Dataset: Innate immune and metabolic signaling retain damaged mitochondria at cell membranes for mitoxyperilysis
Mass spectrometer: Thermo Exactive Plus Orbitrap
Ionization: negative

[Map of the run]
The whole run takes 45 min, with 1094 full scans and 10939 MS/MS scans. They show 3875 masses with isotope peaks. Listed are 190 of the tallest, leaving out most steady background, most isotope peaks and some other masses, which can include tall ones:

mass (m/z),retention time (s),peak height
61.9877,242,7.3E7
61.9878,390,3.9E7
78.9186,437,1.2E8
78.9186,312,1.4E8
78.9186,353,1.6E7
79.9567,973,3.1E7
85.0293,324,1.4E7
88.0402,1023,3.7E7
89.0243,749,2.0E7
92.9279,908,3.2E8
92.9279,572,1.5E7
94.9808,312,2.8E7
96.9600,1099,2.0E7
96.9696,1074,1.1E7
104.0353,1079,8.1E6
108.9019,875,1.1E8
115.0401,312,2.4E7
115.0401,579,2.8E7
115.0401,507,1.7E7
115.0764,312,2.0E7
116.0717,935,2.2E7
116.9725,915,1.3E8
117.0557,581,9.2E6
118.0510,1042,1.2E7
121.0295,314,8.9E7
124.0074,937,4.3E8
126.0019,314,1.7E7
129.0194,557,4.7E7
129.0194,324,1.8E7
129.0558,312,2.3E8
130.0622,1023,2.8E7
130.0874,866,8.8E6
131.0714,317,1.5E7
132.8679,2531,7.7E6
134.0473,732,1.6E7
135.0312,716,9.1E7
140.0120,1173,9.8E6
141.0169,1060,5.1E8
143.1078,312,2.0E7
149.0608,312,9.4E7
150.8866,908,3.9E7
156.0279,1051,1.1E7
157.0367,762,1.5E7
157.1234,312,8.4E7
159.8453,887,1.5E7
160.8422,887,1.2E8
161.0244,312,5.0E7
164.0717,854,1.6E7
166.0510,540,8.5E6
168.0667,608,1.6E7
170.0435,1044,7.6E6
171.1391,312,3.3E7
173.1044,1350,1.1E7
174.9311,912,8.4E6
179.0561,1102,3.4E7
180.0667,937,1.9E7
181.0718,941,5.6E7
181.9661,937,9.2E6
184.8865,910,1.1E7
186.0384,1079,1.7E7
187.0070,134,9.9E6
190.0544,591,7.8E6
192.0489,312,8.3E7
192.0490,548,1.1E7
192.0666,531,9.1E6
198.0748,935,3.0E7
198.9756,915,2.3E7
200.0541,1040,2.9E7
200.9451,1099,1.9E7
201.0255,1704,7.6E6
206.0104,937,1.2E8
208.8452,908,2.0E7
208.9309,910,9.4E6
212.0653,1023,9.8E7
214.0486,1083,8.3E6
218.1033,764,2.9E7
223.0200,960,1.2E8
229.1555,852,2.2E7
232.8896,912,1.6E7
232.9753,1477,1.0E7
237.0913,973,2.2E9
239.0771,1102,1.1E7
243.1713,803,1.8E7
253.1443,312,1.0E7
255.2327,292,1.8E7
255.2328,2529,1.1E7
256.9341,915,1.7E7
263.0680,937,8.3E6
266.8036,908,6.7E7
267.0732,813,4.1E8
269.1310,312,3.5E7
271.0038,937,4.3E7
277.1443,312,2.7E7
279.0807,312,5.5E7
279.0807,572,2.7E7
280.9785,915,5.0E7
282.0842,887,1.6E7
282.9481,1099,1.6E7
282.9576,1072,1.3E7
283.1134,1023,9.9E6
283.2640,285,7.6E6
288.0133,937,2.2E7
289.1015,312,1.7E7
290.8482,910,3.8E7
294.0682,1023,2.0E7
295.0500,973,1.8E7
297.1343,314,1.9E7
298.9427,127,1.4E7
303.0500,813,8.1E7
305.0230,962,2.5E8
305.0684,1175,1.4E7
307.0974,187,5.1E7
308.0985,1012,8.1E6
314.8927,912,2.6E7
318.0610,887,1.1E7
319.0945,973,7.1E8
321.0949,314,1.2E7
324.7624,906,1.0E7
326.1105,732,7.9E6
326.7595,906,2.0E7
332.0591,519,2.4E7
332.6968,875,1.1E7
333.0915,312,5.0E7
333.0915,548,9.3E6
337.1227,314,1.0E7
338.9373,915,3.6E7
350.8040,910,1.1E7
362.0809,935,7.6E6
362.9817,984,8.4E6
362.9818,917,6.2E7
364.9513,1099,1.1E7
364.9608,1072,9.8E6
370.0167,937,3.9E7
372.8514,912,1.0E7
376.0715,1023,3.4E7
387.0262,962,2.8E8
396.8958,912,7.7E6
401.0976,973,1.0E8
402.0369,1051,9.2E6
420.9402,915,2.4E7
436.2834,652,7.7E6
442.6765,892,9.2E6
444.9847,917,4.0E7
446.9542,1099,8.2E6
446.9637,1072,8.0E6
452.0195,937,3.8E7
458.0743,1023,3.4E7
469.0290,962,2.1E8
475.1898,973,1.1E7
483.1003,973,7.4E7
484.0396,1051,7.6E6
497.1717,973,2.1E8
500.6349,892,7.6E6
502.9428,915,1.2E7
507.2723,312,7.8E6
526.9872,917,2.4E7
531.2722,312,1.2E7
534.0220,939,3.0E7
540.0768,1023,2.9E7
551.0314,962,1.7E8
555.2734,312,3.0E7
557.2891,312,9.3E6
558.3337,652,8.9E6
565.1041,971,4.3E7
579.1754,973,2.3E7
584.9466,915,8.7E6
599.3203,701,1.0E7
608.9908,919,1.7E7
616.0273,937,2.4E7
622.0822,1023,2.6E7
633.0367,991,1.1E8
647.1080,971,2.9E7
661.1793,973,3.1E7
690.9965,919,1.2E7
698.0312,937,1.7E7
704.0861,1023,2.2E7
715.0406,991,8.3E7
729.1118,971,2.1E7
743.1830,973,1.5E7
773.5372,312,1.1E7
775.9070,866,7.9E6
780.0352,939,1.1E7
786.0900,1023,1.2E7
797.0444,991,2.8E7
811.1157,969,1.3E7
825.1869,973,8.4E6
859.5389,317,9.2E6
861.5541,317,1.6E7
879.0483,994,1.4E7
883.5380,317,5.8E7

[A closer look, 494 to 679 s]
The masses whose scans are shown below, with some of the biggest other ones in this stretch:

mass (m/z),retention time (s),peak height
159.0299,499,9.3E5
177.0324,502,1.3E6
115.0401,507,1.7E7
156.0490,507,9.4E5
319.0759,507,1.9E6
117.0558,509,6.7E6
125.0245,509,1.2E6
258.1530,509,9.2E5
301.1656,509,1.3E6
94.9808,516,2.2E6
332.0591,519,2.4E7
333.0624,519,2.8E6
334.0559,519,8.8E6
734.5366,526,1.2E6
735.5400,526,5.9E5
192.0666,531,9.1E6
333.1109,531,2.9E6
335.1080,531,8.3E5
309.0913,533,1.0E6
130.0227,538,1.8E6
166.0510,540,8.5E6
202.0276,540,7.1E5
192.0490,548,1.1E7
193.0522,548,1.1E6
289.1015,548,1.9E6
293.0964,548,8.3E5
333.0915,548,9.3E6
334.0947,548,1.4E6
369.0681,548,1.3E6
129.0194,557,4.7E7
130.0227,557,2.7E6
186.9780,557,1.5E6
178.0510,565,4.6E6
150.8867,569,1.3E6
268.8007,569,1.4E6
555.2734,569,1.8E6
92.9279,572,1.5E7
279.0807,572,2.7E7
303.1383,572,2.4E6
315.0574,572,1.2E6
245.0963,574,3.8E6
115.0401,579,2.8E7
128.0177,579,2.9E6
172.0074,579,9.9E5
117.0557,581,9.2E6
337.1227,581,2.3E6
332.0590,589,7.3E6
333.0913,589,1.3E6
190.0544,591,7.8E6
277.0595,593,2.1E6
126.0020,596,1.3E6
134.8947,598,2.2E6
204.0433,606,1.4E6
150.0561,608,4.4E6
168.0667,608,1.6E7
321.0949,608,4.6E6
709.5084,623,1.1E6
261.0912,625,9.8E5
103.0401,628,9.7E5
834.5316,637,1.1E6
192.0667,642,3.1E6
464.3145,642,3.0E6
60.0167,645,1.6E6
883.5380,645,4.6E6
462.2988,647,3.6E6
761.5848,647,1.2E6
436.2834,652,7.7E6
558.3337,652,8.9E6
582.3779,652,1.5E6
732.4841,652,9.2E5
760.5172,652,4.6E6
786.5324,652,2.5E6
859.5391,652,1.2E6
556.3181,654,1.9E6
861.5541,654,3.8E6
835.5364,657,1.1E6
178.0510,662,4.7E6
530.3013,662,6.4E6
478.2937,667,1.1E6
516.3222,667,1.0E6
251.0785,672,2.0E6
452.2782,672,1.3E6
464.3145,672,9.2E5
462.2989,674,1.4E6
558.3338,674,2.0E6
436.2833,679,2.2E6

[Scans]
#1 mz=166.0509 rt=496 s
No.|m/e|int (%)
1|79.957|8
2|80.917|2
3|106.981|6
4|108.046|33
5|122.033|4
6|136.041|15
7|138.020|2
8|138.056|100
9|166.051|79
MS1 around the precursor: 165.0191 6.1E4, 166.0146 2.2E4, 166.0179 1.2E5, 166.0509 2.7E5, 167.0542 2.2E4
C8H9NO3, seen as [M-H]-. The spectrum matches Pyridoxal, Cc1ncc(CO)c(C=O)c1O (MSI level 2). Isomers are not excluded.
Assigned peaks:
  m/z 108.046 C6H6NO-
  m/z 136.041 C7H6NO2-
  m/z 138.056 C7H8NO2-
  m/z 166.051 C8H8NO3- (precursor)

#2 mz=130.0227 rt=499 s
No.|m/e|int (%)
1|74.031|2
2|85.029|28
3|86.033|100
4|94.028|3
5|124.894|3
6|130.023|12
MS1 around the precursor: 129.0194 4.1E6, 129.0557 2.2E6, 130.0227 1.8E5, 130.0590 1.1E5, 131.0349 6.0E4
Composition C5H5O4-; not identified further. The selected precursor is its M+1 isotope peak.

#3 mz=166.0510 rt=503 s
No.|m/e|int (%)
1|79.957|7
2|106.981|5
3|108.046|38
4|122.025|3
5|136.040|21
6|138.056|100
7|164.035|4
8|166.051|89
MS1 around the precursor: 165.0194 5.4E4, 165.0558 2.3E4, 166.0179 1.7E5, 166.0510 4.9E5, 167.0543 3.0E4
[M-H]-, C8H9NO3, Cc1ncc(CO)c(C=O)c1O, Pyridoxal [level 2] No standard was run, so an isomer is possible.
Assigned peaks:
  m/z 108.046 C6H6NO-
  m/z 136.040 C7H6NO2-
  m/z 138.056 C7H8NO2-
  m/z 166.051 C8H8NO3- (precursor)

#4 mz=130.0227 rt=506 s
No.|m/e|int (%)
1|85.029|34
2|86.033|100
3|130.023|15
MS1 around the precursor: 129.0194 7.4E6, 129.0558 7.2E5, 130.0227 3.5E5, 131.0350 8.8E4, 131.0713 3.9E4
Composition C5H5O4-; not identified further. The selected precursor is its M+1 isotope peak.

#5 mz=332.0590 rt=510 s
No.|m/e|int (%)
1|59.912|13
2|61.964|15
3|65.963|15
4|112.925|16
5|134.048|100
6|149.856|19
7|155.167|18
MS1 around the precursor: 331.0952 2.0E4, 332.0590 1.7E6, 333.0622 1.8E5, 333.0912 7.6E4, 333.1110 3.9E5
Tentatively 5'-methylthioadenosine, CSCC1OC(n2cnc3c(N)ncnc32)C(O)C1O (C11H15N5O3S, [M+Cl]-). (p = 0.64).
Possible structures for C11H15N5O3S [M+Cl]- (probability):
  5'-methylthioadenosine, CSCC1OC(n2cnc3c(N)ncnc32)C(O)C1O: 0.64
  not listed: 0.36
Assigned peaks:
  m/z 134.048 C5H4N5-

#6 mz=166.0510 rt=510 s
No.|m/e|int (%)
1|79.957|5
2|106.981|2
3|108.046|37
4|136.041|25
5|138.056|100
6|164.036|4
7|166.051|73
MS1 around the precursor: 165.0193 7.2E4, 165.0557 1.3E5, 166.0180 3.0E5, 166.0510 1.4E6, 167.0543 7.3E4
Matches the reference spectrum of Pyridoxal. Formula C8H9NO3, ion [M-H]-, structure Cc1ncc(CO)c(C=O)c1O.
Assigned peaks:
  m/z 108.046 C6H6NO-
  m/z 136.041 C7H6NO2-
  m/z 138.056 C7H8NO2-
  m/z 166.051 C8H8NO3- (precursor)

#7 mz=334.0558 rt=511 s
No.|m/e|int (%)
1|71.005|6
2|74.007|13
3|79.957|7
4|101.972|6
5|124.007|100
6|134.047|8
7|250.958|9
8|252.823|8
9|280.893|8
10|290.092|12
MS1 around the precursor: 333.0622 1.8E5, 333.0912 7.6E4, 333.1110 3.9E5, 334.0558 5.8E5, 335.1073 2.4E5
[M+Cl]- of C11H15N5O3S, probably 5'-methylthioadenosine, CSCC1OC(n2cnc3c(N)ncnc32)C(O)C1O. The selected precursor is its M+2 isotope peak. (p = 0.80)

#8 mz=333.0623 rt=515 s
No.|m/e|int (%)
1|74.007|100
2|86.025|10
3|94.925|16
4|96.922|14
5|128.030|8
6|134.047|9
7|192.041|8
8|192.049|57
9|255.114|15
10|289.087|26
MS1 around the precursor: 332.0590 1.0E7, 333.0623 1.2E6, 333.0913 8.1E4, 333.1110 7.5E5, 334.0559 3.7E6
Tentatively 5'-methylthioadenosine, CSCC1OC(n2cnc3c(N)ncnc32)C(O)C1O (C11H15N5O3S, [M+Cl]-). The selected precursor is its M+1 isotope peak. (p = 0.59)

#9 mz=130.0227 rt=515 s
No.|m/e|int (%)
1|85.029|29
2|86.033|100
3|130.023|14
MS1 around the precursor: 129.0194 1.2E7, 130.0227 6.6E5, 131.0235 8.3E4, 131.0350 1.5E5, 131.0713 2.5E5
Composition C5H5O4-; not identified further. The selected precursor is its M+1 isotope peak.

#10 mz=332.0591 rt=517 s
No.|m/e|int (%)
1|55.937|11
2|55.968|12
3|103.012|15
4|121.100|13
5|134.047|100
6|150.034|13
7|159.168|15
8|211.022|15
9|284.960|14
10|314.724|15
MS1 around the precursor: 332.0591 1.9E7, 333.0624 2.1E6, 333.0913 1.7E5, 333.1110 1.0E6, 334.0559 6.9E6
Tentatively 5'-methylthioadenosine, CSCC1OC(n2cnc3c(N)ncnc32)C(O)C1O (C11H15N5O3S, [M+Cl]-). (p = 0.64).
Possible structures for C11H15N5O3S [M+Cl]- (probability):
  5'-methylthioadenosine, CSCC1OC(n2cnc3c(N)ncnc32)C(O)C1O: 0.64
  not listed: 0.36
Assigned peaks:
  m/z 134.047 C5H4N5-

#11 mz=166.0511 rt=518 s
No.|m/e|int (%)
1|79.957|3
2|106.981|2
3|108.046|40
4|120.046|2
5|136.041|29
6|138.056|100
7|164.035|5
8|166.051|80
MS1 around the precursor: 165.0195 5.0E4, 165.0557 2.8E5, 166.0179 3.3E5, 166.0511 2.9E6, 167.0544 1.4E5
C8H9NO3, seen as [M-H]-. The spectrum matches Pyridoxal, Cc1ncc(CO)c(C=O)c1O (MSI level 2).
Assigned peaks:
  m/z 108.046 C6H6NO-
  m/z 120.046 C7H6NO-
  m/z 136.041 C7H6NO2-
  m/z 138.056 C7H8NO2-
  m/z 166.051 C8H8NO3- (precursor)

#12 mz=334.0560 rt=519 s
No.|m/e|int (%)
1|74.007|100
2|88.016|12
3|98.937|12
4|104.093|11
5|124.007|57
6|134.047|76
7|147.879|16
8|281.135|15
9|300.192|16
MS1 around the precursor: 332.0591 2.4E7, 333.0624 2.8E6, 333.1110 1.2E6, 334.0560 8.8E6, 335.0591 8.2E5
Tentatively 5'-methylthioadenosine, CSCC1OC(n2cnc3c(N)ncnc32)C(O)C1O (C11H15N5O3S, [M+Cl]-). The selected precursor is its M+2 isotope peak. (p = 0.59)

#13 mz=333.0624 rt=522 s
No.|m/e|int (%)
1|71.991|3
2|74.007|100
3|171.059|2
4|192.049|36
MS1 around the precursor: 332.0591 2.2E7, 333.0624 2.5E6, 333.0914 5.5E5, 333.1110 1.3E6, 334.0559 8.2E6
Tentatively 5'-methylthioadenosine, CSCC1OC(n2cnc3c(N)ncnc32)C(O)C1O (C11H15N5O3S, [M+Cl]-). The selected precursor is its M+1 isotope peak. (p = 0.59)

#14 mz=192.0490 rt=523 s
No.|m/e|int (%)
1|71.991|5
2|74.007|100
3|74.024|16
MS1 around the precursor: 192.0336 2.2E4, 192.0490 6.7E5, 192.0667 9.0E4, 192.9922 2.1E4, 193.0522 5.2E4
Composition C10H10NOS-; not identified further. (p = 0.99). Likely class: Benzene and substituted derivatives.
Assigned peaks:
  m/z 71.991 C2H2NS-
  m/z 74.007 C2H4NS-

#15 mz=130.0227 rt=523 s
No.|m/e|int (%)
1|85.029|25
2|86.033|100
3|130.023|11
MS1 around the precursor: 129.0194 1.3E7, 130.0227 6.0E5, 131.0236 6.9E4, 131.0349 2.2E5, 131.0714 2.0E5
Composition C5H5O4-; not identified further. The selected precursor is its M+1 isotope peak.

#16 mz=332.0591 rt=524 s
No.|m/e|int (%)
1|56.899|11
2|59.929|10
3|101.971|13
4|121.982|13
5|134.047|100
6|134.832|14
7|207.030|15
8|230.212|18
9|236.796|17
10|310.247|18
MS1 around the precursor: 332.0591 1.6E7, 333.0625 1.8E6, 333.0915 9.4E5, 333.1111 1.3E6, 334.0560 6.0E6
Tentatively 5'-methylthioadenosine, CSCC1OC(n2cnc3c(N)ncnc32)C(O)C1O (C11H15N5O3S, [M+Cl]-). (p = 0.64).
Possible structures for C11H15N5O3S [M+Cl]- (probability):
  5'-methylthioadenosine, CSCC1OC(n2cnc3c(N)ncnc32)C(O)C1O: 0.64
  not listed: 0.36
Assigned peaks:
  m/z 121.982 C4N3S-
  m/z 134.047 C5H4N5-
  m/z 207.030 C5H8ClN4O3-

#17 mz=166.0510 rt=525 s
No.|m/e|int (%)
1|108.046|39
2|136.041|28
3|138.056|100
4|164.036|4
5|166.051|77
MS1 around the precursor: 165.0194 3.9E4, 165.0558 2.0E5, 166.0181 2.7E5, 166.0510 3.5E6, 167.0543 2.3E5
Putatively Pyridoxal (C8H9NO3, [M-H]-): Cc1ncc(CO)c(C=O)c1O.
Assigned peaks:
  m/z 108.046 C6H6NO-
  m/z 136.041 C7H6NO2-
  m/z 138.056 C7H8NO2-
  m/z 166.051 C8H8NO3- (precursor)

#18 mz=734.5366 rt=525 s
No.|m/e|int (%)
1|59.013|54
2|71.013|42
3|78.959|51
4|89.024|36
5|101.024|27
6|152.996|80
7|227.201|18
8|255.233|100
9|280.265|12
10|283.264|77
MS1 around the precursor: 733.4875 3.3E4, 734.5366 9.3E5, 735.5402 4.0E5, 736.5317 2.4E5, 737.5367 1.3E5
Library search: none. Formula candidates: C39H77NO9P-, score 0.51. Under C39H77NO9P-: fragments: 283.264 C18H35O2-, 280.265 C18H34NO-, 255.233 C16H31O2-, 227.201 C14H27O2-, 152.996 C3H6O5P-, 101.024 C4H5O3-, 89.024 C3H5O3-, 78.959 O3P-, 71.013 C3H3O2-, 59.013 C2H3O2-.

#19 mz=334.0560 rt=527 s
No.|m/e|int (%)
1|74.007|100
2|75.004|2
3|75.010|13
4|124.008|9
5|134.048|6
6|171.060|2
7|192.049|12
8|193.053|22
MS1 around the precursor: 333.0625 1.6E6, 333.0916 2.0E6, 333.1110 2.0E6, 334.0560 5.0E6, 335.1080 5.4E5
Tentatively 5'-methylthioadenosine, CSCC1OC(n2cnc3c(N)ncnc32)C(O)C1O (C11H15N5O3S, [M+Cl]-). The selected precursor is its M+2 isotope peak. (p = 0.59)

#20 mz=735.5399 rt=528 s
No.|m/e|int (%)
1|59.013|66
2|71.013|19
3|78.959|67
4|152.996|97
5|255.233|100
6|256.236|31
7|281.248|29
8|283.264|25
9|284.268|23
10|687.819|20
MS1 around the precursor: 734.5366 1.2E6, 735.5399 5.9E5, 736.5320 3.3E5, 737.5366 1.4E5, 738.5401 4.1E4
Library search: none. No confident formula. By mass alone: 71.013 C3H3O2-, 59.013 C2H3O2-.

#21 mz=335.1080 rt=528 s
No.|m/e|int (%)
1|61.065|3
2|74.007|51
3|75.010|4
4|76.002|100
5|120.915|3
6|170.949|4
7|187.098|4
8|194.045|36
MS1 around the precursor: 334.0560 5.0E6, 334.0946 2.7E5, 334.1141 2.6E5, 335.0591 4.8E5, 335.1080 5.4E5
Composition C16H19N2O4S-; not identified further. Another ion of the same compound would help confirm this. Some main peaks are unassigned, so the spectrum may be mixed. The spectrum may be mixed.

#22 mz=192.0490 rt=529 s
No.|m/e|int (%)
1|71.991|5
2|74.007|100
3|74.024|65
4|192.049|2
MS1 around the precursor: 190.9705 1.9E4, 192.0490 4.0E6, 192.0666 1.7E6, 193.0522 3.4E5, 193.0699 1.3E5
Ion C10H10NOS-, likely [M-H]- of C10H11NOS; structure open. (p = 0.92).
Possible structures for C10H11NOS [M-H]- (probability):
  N-ethanethioyl-2-phenylacetamide, CC(=S)NC(=O)Cc1ccccc1: 0.20
  O=C(Cc1ccccc1)NC=CS (in silico): 0.10
  not listed: 0.70
Assigned peaks:
  m/z 71.991 C2H2NS-
  m/z 74.007 C2H4NS-
  m/z 192.049 C10H10NOS- (precursor)

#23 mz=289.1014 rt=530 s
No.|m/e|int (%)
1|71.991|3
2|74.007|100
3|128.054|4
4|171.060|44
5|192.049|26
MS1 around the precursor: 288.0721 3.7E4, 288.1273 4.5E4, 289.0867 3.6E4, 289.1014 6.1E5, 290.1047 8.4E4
Ion C15H17N2O2S-, likely [M-H]- of C15H18N2O2S; structure open. (p = 0.99).
Possible structures for C15H18N2O2S [M-H]- (probability):
  CC1(C)CN2C(=O)C(NC(=O)Cc3ccccc3)C2S1 (in silico): 0.20
  not listed: 0.80
Assigned peaks:
  m/z 74.007 C2H4NS-
  m/z 171.060 C7H11N2OS-
  m/z 192.049 C10H10NOS-

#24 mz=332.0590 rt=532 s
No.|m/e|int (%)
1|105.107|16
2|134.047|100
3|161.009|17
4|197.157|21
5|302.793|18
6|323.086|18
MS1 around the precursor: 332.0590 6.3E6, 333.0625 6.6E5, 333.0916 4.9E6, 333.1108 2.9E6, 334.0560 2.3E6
Tentatively 5'-methylthioadenosine, CSCC1OC(n2cnc3c(N)ncnc32)C(O)C1O (C11H15N5O3S, [M+Cl]-). (p = 0.64).
Possible structures for C11H15N5O3S [M+Cl]- (probability):
  5'-methylthioadenosine, CSCC1OC(n2cnc3c(N)ncnc32)C(O)C1O: 0.64
  not listed: 0.36
Assigned peaks:
  m/z 134.047 C5H4N5-

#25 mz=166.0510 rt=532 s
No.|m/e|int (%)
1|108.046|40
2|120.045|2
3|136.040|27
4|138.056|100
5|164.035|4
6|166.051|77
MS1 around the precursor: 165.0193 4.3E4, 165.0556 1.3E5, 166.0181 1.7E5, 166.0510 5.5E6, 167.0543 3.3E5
Level 2: Pyridoxal | C8H9NO3 | [M-H]- | Cc1ncc(CO)c(C=O)c1O Regioisomers cannot be ruled out by MS2.
Assigned peaks:
  m/z 108.046 C6H6NO-
  m/z 120.045 C7H6NO-
  m/z 136.040 C7H6NO2-
  m/z 138.056 C7H8NO2-
  m/z 166.051 C8H8NO3- (precursor)

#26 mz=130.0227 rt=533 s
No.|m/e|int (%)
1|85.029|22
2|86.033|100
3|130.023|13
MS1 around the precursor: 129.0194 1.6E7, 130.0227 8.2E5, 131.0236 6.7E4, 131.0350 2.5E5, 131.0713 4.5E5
Composition C5H5O4-; not identified further. The selected precursor is its M+1 isotope peak.

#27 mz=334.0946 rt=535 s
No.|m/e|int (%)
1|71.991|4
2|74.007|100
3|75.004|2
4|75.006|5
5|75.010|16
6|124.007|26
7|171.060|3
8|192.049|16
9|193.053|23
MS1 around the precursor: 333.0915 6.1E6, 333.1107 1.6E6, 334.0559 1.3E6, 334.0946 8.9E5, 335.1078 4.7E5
[M-H]- of C16H18N2O4S; probably Penicillin G, CC1(C)SC2C(NC(=O)Cc3ccccc3)C(=O)N2C1C(=O)O or a near isomer. The selected precursor is its M+1 isotope peak. (p = 0.77) The spectrum may be mixed.

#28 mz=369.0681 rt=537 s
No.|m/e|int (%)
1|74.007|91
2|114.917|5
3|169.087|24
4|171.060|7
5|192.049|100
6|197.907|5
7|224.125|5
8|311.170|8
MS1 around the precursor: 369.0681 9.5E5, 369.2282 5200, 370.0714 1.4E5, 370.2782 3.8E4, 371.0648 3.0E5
[M+Cl]- of C16H18N2O4S: Penicillin G, CC1(C)SC2C(NC(=O)Cc3ccccc3)C(=O)N2C1C(=O)O, or an isomer much like it. (p = 0.93).
Assigned peaks:
  m/z 74.007 C2H4NS-
  m/z 169.087 C9H13O3-
  m/z 171.060 C7H11N2OS-
  m/z 192.049 C10H10NOS-

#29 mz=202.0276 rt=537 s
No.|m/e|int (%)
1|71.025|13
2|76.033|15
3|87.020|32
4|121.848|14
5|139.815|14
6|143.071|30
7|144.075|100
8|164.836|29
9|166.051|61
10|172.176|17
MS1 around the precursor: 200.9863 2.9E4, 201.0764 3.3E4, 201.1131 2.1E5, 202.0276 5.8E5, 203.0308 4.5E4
This mass peaks at the same time as that of scan 1, and together they fit one molecule, C8H9NO3, as [M-H]- there and [M+Cl]- here. That would make the ion C8H9ClNO3-.

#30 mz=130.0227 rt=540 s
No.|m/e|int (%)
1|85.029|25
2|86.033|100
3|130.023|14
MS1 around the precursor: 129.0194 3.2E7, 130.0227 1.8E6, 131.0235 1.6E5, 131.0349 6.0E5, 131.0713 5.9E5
Composition C5H5O4-; not identified further. The selected precursor is its M+1 isotope peak.

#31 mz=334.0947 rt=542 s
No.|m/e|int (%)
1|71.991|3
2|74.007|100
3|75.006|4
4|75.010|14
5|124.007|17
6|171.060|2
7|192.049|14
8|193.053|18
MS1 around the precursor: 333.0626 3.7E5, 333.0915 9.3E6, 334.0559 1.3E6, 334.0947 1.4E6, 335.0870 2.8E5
[M-H]- of C16H18N2O4S; probably Penicillin G, CC1(C)SC2C(NC(=O)Cc3ccccc3)C(=O)N2C1C(=O)O or a near isomer. (p = 0.84) Likely class: Peptidomimetics. The selected precursor is its M+1 isotope peak.

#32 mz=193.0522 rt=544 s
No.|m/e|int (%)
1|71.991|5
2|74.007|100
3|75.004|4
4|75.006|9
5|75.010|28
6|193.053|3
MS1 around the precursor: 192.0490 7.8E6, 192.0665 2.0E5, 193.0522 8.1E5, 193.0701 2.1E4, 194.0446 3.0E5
Ion C10H10NOS-, likely [M-H]- of C10H11NOS; structure open. (p = 0.89) Likely class: Benzene and substituted derivatives. The selected precursor is its M+1 isotope peak.

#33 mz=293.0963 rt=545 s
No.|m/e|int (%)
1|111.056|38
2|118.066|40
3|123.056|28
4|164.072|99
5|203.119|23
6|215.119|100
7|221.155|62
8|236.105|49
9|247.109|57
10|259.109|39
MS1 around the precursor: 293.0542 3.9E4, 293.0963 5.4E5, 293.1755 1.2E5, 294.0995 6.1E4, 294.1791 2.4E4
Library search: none. No confident formula. Losses from the precursor: H2S to 259.109. By mass alone: 123.056 C6H7N2O-, 118.066 C8H8N-, 111.056 C5H7N2O-.

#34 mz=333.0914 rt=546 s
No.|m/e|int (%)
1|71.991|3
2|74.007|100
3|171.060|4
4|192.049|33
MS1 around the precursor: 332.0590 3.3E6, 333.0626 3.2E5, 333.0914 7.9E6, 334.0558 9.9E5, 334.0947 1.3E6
Appears at about the same time as scan 28, and the two masses fit one molecule, C16H18N2O4S, as [M+Cl]- there and [M-H]- here. [M-H]- of Penicillin G (C16H18N2O4S); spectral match. CC1(C)SC2C(NC(=O)Cc3ccccc3)C(=O)N2C1C(=O)O Stereochemistry is not determined.
Assigned peaks:
  m/z 71.991 C2H2NS-
  m/z 74.007 C2H4NS-
  m/z 171.060 C7H11N2OS-
  m/z 192.049 C10H10NOS-

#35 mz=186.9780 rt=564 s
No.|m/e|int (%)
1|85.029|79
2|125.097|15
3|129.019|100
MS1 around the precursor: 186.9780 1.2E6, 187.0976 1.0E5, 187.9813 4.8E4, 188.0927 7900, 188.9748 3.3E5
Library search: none. No confident formula.

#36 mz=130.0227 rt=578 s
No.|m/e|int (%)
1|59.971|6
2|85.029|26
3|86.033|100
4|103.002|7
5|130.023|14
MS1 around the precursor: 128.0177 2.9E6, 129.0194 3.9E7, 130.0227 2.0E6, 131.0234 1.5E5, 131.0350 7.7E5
Composition C5H5O4-; not identified further. The selected precursor is its M+1 isotope peak.

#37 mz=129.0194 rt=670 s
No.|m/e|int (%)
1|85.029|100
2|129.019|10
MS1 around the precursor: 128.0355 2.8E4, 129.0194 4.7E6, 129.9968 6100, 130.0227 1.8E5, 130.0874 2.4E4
Ion C5H5O4-, likely [M-H]- of C5H6O4; structure open. (p = 0.99).
Possible structures for C5H6O4 [M-H]- (probability):
  Itaconic acid, C=C(CC(=O)O)C(=O)O: 0.26
  3-hydroxy-4-oxopent-2-enoic acid, CC(=O)C(O)=CC(=O)O: 0.04
  not listed: 0.70
Assigned peaks:
  m/z 85.029 C4H5O2-
  m/z 129.019 C5H5O4- (precursor)

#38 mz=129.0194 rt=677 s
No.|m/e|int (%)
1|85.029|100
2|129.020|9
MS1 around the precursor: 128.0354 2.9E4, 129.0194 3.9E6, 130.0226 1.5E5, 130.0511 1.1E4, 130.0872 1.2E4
Ion C5H5O4-, likely [M-H]- of C5H6O4; structure open. (p = 0.99).
Possible structures for C5H6O4 [M-H]- (probability):
  Itaconic acid, C=C(CC(=O)O)C(=O)O: 0.26
  3-hydroxy-4-oxopent-2-enoic acid, CC(=O)C(O)=CC(=O)O: 0.04
  not listed: 0.70
Assigned peaks:
  m/z 85.029 C4H5O2-
  m/z 129.020 C5H5O4- (precursor)

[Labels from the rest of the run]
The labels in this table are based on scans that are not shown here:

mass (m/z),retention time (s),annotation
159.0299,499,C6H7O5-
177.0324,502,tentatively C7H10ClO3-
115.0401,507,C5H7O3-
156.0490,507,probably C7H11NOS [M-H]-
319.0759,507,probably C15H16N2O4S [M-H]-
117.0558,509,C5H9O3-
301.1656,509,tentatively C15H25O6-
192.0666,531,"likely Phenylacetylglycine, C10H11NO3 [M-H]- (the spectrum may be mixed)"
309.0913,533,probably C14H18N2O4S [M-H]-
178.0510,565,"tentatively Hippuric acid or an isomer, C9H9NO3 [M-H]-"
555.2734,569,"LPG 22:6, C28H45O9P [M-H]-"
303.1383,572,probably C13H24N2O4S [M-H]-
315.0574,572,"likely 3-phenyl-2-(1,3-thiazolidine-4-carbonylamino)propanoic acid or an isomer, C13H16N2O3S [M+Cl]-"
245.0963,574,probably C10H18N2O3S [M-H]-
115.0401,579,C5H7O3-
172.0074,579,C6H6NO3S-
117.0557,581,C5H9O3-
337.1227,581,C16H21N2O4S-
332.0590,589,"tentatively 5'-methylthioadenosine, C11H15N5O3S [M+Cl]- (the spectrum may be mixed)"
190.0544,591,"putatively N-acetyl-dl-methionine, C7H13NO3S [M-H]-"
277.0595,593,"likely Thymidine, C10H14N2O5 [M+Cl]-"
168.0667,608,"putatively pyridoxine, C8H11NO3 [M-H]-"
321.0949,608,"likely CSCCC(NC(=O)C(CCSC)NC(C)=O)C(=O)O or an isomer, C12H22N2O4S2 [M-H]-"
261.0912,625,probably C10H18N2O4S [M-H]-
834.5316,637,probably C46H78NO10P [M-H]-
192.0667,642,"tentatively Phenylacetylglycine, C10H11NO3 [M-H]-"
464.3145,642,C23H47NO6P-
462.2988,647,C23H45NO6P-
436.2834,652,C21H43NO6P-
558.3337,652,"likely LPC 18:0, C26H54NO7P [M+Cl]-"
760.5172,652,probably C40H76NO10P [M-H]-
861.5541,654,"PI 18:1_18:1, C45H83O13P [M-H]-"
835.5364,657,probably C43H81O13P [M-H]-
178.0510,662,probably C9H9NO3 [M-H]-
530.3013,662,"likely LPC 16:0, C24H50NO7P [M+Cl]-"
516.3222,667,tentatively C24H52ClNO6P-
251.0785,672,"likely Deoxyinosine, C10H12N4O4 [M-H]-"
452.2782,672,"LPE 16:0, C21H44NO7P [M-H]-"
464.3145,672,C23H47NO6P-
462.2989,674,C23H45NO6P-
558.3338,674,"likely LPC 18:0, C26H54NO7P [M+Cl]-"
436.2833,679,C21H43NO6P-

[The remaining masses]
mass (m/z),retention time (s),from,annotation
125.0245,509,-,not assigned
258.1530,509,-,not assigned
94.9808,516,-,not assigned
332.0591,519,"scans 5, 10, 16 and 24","tentatively 5'-methylthioadenosine, C11H15N5O3S [M+Cl]-"
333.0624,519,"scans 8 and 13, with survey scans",probably an isotope peak of 332.0591
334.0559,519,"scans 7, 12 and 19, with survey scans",probably an isotope peak of 332.0591
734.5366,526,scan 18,not assigned
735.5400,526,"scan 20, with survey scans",probably an isotope peak of 734.5366
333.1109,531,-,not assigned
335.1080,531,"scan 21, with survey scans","probably an isotope peak of 333.1109, and not the ion that its scan alone suggests"
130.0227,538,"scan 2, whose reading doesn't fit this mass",not assigned
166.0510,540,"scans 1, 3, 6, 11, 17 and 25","putatively Pyridoxal, C8H9NO3 [M-H]-"
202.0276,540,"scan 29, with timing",probably [M+Cl]- of the molecule that gives 166.0510 (putatively Pyridoxal)
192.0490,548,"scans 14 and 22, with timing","C10H10NOS-, probably an in-source fragment of the molecule that gives 333.0915 (putatively Penicillin G)"
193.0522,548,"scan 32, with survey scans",probably an isotope peak of 192.0490
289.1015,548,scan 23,probably C15H18N2O2S [M-H]-
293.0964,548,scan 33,not assigned
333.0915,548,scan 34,"putatively Penicillin G, C16H18N2O4S [M-H]-"
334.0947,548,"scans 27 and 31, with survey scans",probably an isotope peak of 333.0915
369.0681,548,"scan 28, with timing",probably [M+Cl]- of the molecule that gives 333.0915 (putatively Penicillin G)
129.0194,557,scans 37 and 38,probably C5H6O4 [M-H]-
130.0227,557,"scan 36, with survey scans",probably an isotope peak of 129.0194
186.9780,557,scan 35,not assigned
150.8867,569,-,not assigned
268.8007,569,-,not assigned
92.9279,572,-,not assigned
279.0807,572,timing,probably [M-H]- of the molecule that gives 315.0574 (C13H16N2O3S)
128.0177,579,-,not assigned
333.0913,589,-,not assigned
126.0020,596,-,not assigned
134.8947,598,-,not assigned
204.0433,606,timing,probably [M+Cl]- of the molecule that gives 168.0667 (putatively pyridoxine)
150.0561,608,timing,probably [M-H-H2O]- of the molecule that gives 168.0667 (putatively pyridoxine)
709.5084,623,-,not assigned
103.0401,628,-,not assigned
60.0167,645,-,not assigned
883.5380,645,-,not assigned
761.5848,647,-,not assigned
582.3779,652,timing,probably [M+CH3COO]- of the molecule that gives 558.3337 (likely LPC 18:0)
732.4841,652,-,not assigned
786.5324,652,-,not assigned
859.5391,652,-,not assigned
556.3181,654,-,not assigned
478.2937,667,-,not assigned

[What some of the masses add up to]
- At 540 s, 2 masses probably come from one molecule, putatively Pyridoxal (C8H9NO3): 166.0510 [M-H]- and 202.0276 [M+Cl]-.
- At 548 s, 3 masses probably come from one molecule, putatively Penicillin G (C16H18N2O4S): 333.0915 [M-H]-, 369.0681 [M+Cl]- and 192.0490 fragment.
- At 572 s, 2 masses probably come from one molecule, likely 3-phenyl-2-(1,3-thiazolidine-4-carbonylamino)propanoic acid or an isomer (C13H16N2O3S): 315.0574 [M+Cl]- and 279.0807 [M-H]-.
- At 608 s, 3 masses probably come from one molecule, putatively pyridoxine (C8H11NO3): 168.0667 [M-H]-, 204.0433 [M+Cl]- and 150.0561 [M-H-H2O]-.
- At 652 s, 2 masses probably come from one molecule, likely LPC 18:0 (C26H54NO7P): 558.3337 [M+Cl]- and 582.3779 [M+CH3COO]-.